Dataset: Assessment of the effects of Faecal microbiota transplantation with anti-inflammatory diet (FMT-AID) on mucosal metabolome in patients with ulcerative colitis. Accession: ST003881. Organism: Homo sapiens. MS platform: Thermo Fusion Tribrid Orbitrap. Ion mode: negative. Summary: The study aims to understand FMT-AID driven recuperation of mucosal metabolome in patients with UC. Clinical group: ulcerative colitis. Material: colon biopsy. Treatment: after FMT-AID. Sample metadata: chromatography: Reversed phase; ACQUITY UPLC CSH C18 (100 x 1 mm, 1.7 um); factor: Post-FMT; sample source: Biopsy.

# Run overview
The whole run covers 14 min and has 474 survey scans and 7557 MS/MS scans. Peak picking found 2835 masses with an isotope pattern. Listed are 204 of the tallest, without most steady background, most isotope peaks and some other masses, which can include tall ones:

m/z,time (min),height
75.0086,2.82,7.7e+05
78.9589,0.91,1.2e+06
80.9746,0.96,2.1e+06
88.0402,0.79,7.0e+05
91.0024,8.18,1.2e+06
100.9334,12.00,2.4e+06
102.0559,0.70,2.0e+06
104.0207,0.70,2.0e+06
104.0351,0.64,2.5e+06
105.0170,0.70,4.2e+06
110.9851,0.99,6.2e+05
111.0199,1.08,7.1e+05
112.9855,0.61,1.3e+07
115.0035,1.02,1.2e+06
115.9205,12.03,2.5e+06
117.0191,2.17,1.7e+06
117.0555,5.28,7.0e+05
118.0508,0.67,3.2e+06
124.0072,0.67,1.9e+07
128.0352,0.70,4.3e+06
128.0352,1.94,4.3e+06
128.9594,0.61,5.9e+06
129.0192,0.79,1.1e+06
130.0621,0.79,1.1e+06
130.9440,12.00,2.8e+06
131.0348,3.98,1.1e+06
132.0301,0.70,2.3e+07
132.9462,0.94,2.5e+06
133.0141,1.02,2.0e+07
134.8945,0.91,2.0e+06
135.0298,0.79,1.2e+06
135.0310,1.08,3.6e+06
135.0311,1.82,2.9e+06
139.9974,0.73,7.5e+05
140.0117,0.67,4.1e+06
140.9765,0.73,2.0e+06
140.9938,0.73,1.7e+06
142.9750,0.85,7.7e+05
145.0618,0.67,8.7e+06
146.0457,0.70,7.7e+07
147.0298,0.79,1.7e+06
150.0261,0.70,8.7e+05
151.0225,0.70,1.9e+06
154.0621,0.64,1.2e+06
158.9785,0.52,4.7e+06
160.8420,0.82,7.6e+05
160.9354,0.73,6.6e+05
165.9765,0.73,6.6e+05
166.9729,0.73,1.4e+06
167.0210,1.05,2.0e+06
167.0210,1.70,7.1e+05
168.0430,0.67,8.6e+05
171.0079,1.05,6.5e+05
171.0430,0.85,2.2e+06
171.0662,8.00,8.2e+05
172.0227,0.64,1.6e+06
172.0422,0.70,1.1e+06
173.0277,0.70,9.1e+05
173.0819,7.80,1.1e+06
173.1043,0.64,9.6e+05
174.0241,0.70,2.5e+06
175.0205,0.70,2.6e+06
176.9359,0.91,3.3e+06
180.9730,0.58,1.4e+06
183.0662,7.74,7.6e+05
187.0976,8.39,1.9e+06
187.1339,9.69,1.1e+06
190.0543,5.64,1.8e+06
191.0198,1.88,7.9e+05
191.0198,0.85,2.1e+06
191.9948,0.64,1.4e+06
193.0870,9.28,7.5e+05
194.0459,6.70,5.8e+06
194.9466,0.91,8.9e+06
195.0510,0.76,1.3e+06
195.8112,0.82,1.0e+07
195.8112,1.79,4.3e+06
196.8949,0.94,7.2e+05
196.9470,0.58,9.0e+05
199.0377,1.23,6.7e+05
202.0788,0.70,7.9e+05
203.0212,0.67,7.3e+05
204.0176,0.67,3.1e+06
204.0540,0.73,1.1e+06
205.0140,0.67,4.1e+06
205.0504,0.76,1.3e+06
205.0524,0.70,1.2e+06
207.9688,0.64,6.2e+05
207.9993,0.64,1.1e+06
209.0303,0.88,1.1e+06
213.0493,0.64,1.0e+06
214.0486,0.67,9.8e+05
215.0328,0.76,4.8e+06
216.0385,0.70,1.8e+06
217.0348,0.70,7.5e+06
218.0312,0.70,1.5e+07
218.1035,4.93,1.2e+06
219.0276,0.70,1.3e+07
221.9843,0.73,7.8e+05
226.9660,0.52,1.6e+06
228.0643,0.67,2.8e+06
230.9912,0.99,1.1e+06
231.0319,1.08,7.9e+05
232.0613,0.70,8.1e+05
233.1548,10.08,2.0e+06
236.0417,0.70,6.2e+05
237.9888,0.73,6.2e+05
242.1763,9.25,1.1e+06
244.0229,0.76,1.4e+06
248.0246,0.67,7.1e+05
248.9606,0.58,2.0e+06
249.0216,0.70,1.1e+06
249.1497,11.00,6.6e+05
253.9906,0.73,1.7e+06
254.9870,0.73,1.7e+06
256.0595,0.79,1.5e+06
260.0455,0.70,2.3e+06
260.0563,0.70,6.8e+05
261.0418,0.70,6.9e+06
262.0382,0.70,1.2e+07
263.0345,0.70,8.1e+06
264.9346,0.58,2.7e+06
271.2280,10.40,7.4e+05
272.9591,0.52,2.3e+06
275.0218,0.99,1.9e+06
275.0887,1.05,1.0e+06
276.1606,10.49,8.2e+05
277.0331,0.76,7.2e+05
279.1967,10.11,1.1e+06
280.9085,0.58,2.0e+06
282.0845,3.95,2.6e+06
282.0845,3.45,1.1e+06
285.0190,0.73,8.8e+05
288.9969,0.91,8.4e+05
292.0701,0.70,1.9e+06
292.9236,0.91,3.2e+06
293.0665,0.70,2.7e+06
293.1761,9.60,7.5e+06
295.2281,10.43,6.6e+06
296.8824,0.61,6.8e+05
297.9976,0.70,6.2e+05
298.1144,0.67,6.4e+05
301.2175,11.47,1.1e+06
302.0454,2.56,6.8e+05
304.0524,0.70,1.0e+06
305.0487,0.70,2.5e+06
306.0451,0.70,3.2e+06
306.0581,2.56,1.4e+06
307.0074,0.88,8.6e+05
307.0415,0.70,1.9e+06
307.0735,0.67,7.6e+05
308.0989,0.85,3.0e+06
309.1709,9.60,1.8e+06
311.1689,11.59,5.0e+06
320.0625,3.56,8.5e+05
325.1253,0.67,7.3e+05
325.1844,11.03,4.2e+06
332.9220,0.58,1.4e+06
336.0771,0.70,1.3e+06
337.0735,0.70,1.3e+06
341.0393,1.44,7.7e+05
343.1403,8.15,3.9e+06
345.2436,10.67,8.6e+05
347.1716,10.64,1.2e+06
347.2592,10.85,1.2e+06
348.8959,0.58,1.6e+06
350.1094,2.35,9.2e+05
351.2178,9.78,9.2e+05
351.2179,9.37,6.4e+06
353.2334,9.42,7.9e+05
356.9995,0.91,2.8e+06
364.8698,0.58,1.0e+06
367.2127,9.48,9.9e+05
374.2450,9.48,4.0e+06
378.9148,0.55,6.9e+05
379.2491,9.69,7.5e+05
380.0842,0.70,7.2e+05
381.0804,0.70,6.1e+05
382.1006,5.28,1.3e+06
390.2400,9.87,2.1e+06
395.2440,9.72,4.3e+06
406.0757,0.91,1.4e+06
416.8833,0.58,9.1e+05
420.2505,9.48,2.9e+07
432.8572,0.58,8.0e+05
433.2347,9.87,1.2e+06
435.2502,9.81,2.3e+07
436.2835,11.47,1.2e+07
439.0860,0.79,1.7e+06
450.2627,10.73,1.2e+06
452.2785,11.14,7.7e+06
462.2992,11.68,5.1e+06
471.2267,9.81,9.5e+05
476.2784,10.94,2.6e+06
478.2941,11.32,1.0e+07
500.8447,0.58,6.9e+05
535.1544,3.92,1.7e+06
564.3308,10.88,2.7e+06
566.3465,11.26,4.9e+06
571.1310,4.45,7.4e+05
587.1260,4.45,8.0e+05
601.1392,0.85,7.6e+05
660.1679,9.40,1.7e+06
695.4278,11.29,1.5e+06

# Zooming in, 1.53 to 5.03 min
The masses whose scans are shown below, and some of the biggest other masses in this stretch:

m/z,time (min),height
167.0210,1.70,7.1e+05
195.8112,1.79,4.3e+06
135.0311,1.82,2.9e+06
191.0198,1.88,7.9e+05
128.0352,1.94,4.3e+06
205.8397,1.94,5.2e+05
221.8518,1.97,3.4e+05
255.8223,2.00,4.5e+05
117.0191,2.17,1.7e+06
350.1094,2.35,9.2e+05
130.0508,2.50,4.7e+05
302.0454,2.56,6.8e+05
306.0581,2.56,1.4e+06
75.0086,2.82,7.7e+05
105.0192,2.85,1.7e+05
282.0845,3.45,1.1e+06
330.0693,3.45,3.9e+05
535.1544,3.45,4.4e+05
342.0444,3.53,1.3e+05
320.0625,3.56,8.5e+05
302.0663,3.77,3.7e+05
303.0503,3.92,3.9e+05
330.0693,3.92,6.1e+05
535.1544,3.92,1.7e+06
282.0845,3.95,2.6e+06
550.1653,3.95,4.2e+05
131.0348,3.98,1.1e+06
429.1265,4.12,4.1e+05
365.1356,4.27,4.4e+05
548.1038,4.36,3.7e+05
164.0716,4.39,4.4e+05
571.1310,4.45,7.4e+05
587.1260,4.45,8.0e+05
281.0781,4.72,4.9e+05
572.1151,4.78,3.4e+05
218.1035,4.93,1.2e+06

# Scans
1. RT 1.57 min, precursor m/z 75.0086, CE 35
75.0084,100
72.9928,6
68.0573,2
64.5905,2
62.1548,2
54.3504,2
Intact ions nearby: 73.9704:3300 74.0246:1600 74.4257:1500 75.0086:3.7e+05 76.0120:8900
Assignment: Composition C2H3O3-; not identified further. A better scan would help confirm this.

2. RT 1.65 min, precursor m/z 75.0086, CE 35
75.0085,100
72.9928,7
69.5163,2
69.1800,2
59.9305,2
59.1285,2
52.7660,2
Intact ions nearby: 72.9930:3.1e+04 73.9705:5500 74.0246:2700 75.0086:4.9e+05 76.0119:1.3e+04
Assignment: Composition C2H3O3-; not identified further. A better scan would help confirm this.

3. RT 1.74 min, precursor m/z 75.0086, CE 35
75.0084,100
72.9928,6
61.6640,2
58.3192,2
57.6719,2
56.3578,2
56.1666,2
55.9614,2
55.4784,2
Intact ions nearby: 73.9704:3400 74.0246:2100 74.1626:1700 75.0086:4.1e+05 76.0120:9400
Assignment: Composition C2H3O3-; not identified further. A better scan would help confirm this.

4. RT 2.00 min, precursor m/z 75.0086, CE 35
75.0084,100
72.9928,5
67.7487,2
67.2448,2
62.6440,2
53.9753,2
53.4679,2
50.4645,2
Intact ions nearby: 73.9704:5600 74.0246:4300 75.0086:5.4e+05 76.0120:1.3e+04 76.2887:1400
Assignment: Composition C2H3O3-; not identified further. A better scan would help confirm this.

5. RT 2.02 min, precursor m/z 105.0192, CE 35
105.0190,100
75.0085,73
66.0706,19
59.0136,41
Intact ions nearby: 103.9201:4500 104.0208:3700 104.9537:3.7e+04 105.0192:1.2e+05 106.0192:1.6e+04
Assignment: Best ion formula, uncertain: C3H5O4-.
Annotated peaks: 105.0190: precursor | 75.0085: C2H3O3- (CH2O lost) | 59.0136: C2H3O2- (CH2O2 lost)

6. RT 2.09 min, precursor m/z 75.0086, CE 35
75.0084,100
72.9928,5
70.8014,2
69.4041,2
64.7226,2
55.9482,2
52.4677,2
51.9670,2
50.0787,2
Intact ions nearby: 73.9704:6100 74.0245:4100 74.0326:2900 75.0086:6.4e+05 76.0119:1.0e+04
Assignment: Best ion formula, uncertain: C2H3O3-.

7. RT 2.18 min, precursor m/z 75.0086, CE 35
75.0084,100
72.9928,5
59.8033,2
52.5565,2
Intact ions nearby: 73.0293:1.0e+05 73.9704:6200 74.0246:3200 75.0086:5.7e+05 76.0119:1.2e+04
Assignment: Composition C2H3O3-; not identified further. A better scan would help confirm this.

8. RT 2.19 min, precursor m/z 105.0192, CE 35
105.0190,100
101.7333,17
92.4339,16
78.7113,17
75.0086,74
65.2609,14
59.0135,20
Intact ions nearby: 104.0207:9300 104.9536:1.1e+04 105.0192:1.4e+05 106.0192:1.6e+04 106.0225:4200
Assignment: Composition C3H5O4-; not identified further.
Annotated peaks: 105.0190: precursor | 75.0086: C2H3O3- (CH2O lost) | 59.0135: C2H3O2- (CH2O2 lost)

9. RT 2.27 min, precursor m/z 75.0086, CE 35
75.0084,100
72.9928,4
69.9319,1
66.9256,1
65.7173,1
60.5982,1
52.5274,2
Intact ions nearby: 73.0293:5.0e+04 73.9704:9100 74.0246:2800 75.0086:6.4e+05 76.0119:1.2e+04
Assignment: Best ion formula, uncertain: C2H3O3-.

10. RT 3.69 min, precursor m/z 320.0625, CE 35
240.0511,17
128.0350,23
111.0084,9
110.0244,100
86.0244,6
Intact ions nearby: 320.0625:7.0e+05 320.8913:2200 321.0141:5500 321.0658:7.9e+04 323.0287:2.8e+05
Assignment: Ion C11H14NO10-, likely [M-H]- of C11H15NO10; structure open.
Structure candidates for C11H15NO10 [M-H]-, most likely first: O=C(O)CCC(NC(=O)CC(O)(CC(=O)O)C(=O)O)C(=O)O: 47% | O=C(O)CCC(NC(=O)C(O)(CC(=O)O)CC(=O)O)C(=O)O: 30% | other: 23%
Annotated peaks: 240.0511: C10H10NO6- (CH4O4 lost) | 128.0350: C5H6NO3- | 111.0084: C5H3O3- | 110.0244: C5H4NO2- | 86.0244: C3H4NO2-

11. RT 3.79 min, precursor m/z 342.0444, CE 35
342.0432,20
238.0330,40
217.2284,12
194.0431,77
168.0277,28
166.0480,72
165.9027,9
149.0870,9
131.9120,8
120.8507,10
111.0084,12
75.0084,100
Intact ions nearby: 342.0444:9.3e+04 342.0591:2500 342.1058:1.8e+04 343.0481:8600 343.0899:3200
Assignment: Comes out with scan 10, and the two masses fit one molecule, C11H15NO10, as [M-H]- there and [M+Na-2H]- here. That would make the ion C11H13NNaO10-.
Annotated peaks: 342.0432: precursor | 238.0330: C8H9NNaO6- | 194.0431: C7H9NNaO4- | 168.0277: C5H7NNaO4- | 166.0480: C6H9NNaO3- | 111.0084: C5H3O3- | 75.0084: C2H3O3-

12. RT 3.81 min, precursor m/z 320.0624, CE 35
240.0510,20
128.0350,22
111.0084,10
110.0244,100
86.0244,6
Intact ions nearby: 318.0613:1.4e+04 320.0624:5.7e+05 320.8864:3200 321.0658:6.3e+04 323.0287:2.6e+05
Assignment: Ion C11H14NO10-, likely [M-H]- of C11H15NO10; structure open.
Structure candidates for C11H15NO10 [M-H]-, most likely first: O=C(O)CCC(NC(=O)CC(O)(CC(=O)O)C(=O)O)C(=O)O: 47% | O=C(O)CCC(NC(=O)C(O)(CC(=O)O)CC(=O)O)C(=O)O: 30% | other: 23%
Annotated peaks: 240.0510: C10H10NO6- (CH4O4 lost) | 128.0350: C5H6NO3- | 111.0084: C5H3O3- | 110.0244: C5H4NO2- | 86.0244: C3H4NO2-

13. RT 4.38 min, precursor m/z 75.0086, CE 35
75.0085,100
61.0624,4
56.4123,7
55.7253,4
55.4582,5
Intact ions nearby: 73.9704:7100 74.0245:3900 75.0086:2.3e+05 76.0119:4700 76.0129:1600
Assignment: Composition C2H3O3-; not identified further. A better scan would help confirm this.

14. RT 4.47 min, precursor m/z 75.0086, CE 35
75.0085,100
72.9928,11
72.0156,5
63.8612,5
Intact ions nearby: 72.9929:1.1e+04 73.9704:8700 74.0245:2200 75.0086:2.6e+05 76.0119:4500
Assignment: Composition C2H3O3-; not identified further. A better scan would help confirm this.

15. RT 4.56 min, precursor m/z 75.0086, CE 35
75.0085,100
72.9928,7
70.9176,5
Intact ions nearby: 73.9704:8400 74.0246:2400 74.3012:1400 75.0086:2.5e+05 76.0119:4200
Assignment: Composition C2H3O3-; not identified further. A better scan would help confirm this.

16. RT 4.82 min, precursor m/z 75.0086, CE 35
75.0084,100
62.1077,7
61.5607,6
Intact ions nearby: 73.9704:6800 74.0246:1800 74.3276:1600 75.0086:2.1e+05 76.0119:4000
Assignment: Composition C2H3O3-; not identified further. A better scan would help confirm this.

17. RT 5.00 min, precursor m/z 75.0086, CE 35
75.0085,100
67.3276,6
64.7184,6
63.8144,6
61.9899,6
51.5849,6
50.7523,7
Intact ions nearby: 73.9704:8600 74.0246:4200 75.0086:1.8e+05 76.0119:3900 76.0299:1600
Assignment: Composition C2H3O3-; not identified further. May be an in-source fragment.

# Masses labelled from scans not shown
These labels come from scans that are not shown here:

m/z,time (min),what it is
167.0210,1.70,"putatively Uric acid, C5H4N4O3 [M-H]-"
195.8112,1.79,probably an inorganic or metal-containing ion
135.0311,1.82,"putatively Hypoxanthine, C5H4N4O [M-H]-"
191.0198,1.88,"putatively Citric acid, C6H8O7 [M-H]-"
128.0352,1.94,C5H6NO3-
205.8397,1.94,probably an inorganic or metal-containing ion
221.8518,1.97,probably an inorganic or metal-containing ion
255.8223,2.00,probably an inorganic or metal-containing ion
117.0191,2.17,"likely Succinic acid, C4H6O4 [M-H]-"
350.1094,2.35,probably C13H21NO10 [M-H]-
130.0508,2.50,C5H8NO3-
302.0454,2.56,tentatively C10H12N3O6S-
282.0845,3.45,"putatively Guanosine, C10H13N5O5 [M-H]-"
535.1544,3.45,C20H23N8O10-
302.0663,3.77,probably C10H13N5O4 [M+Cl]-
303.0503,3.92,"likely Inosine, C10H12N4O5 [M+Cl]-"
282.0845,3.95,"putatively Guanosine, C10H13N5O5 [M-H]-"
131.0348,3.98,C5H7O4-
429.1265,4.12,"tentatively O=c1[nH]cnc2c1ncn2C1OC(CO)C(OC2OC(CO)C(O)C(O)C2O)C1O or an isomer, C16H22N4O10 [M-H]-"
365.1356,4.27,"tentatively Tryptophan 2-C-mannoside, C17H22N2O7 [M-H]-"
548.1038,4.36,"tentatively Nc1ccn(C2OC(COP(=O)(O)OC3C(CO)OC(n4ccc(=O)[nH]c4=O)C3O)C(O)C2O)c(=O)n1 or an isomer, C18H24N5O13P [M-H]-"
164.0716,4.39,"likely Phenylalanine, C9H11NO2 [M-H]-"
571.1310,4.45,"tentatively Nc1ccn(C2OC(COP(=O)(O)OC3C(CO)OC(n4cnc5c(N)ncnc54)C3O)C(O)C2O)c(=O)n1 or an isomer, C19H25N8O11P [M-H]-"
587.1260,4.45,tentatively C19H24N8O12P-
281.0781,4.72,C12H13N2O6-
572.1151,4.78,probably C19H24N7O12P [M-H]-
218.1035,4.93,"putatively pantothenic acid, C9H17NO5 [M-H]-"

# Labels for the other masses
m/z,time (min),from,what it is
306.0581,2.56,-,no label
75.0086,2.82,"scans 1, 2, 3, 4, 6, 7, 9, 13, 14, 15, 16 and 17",probably C2H3O3-
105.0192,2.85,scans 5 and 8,tentatively C3H5O4-
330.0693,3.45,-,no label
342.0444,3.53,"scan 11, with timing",probably [M+Na-2H]- of the molecule that gives 320.0625 (C11H15NO10)
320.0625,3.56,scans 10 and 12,probably C11H15NO10 [M-H]-
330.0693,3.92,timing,probably [M+NO3]- of the molecule that gives 303.0503 (likely Inosine)
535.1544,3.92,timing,probably [2M-H]- of the molecule that gives 303.0503 (likely Inosine)
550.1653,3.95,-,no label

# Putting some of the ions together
- At 3.56 min, 2 masses probably come from one molecule, C11H15NO10: 320.0625 [M-H]- and 342.0444 [M+Na-2H]-.
- At 3.92 min, 3 masses probably come from one molecule, likely Inosine (C10H12N4O5): 303.0503 [M+Cl]-, 330.0693 [M+NO3]- and 535.1544 [2M-H]-.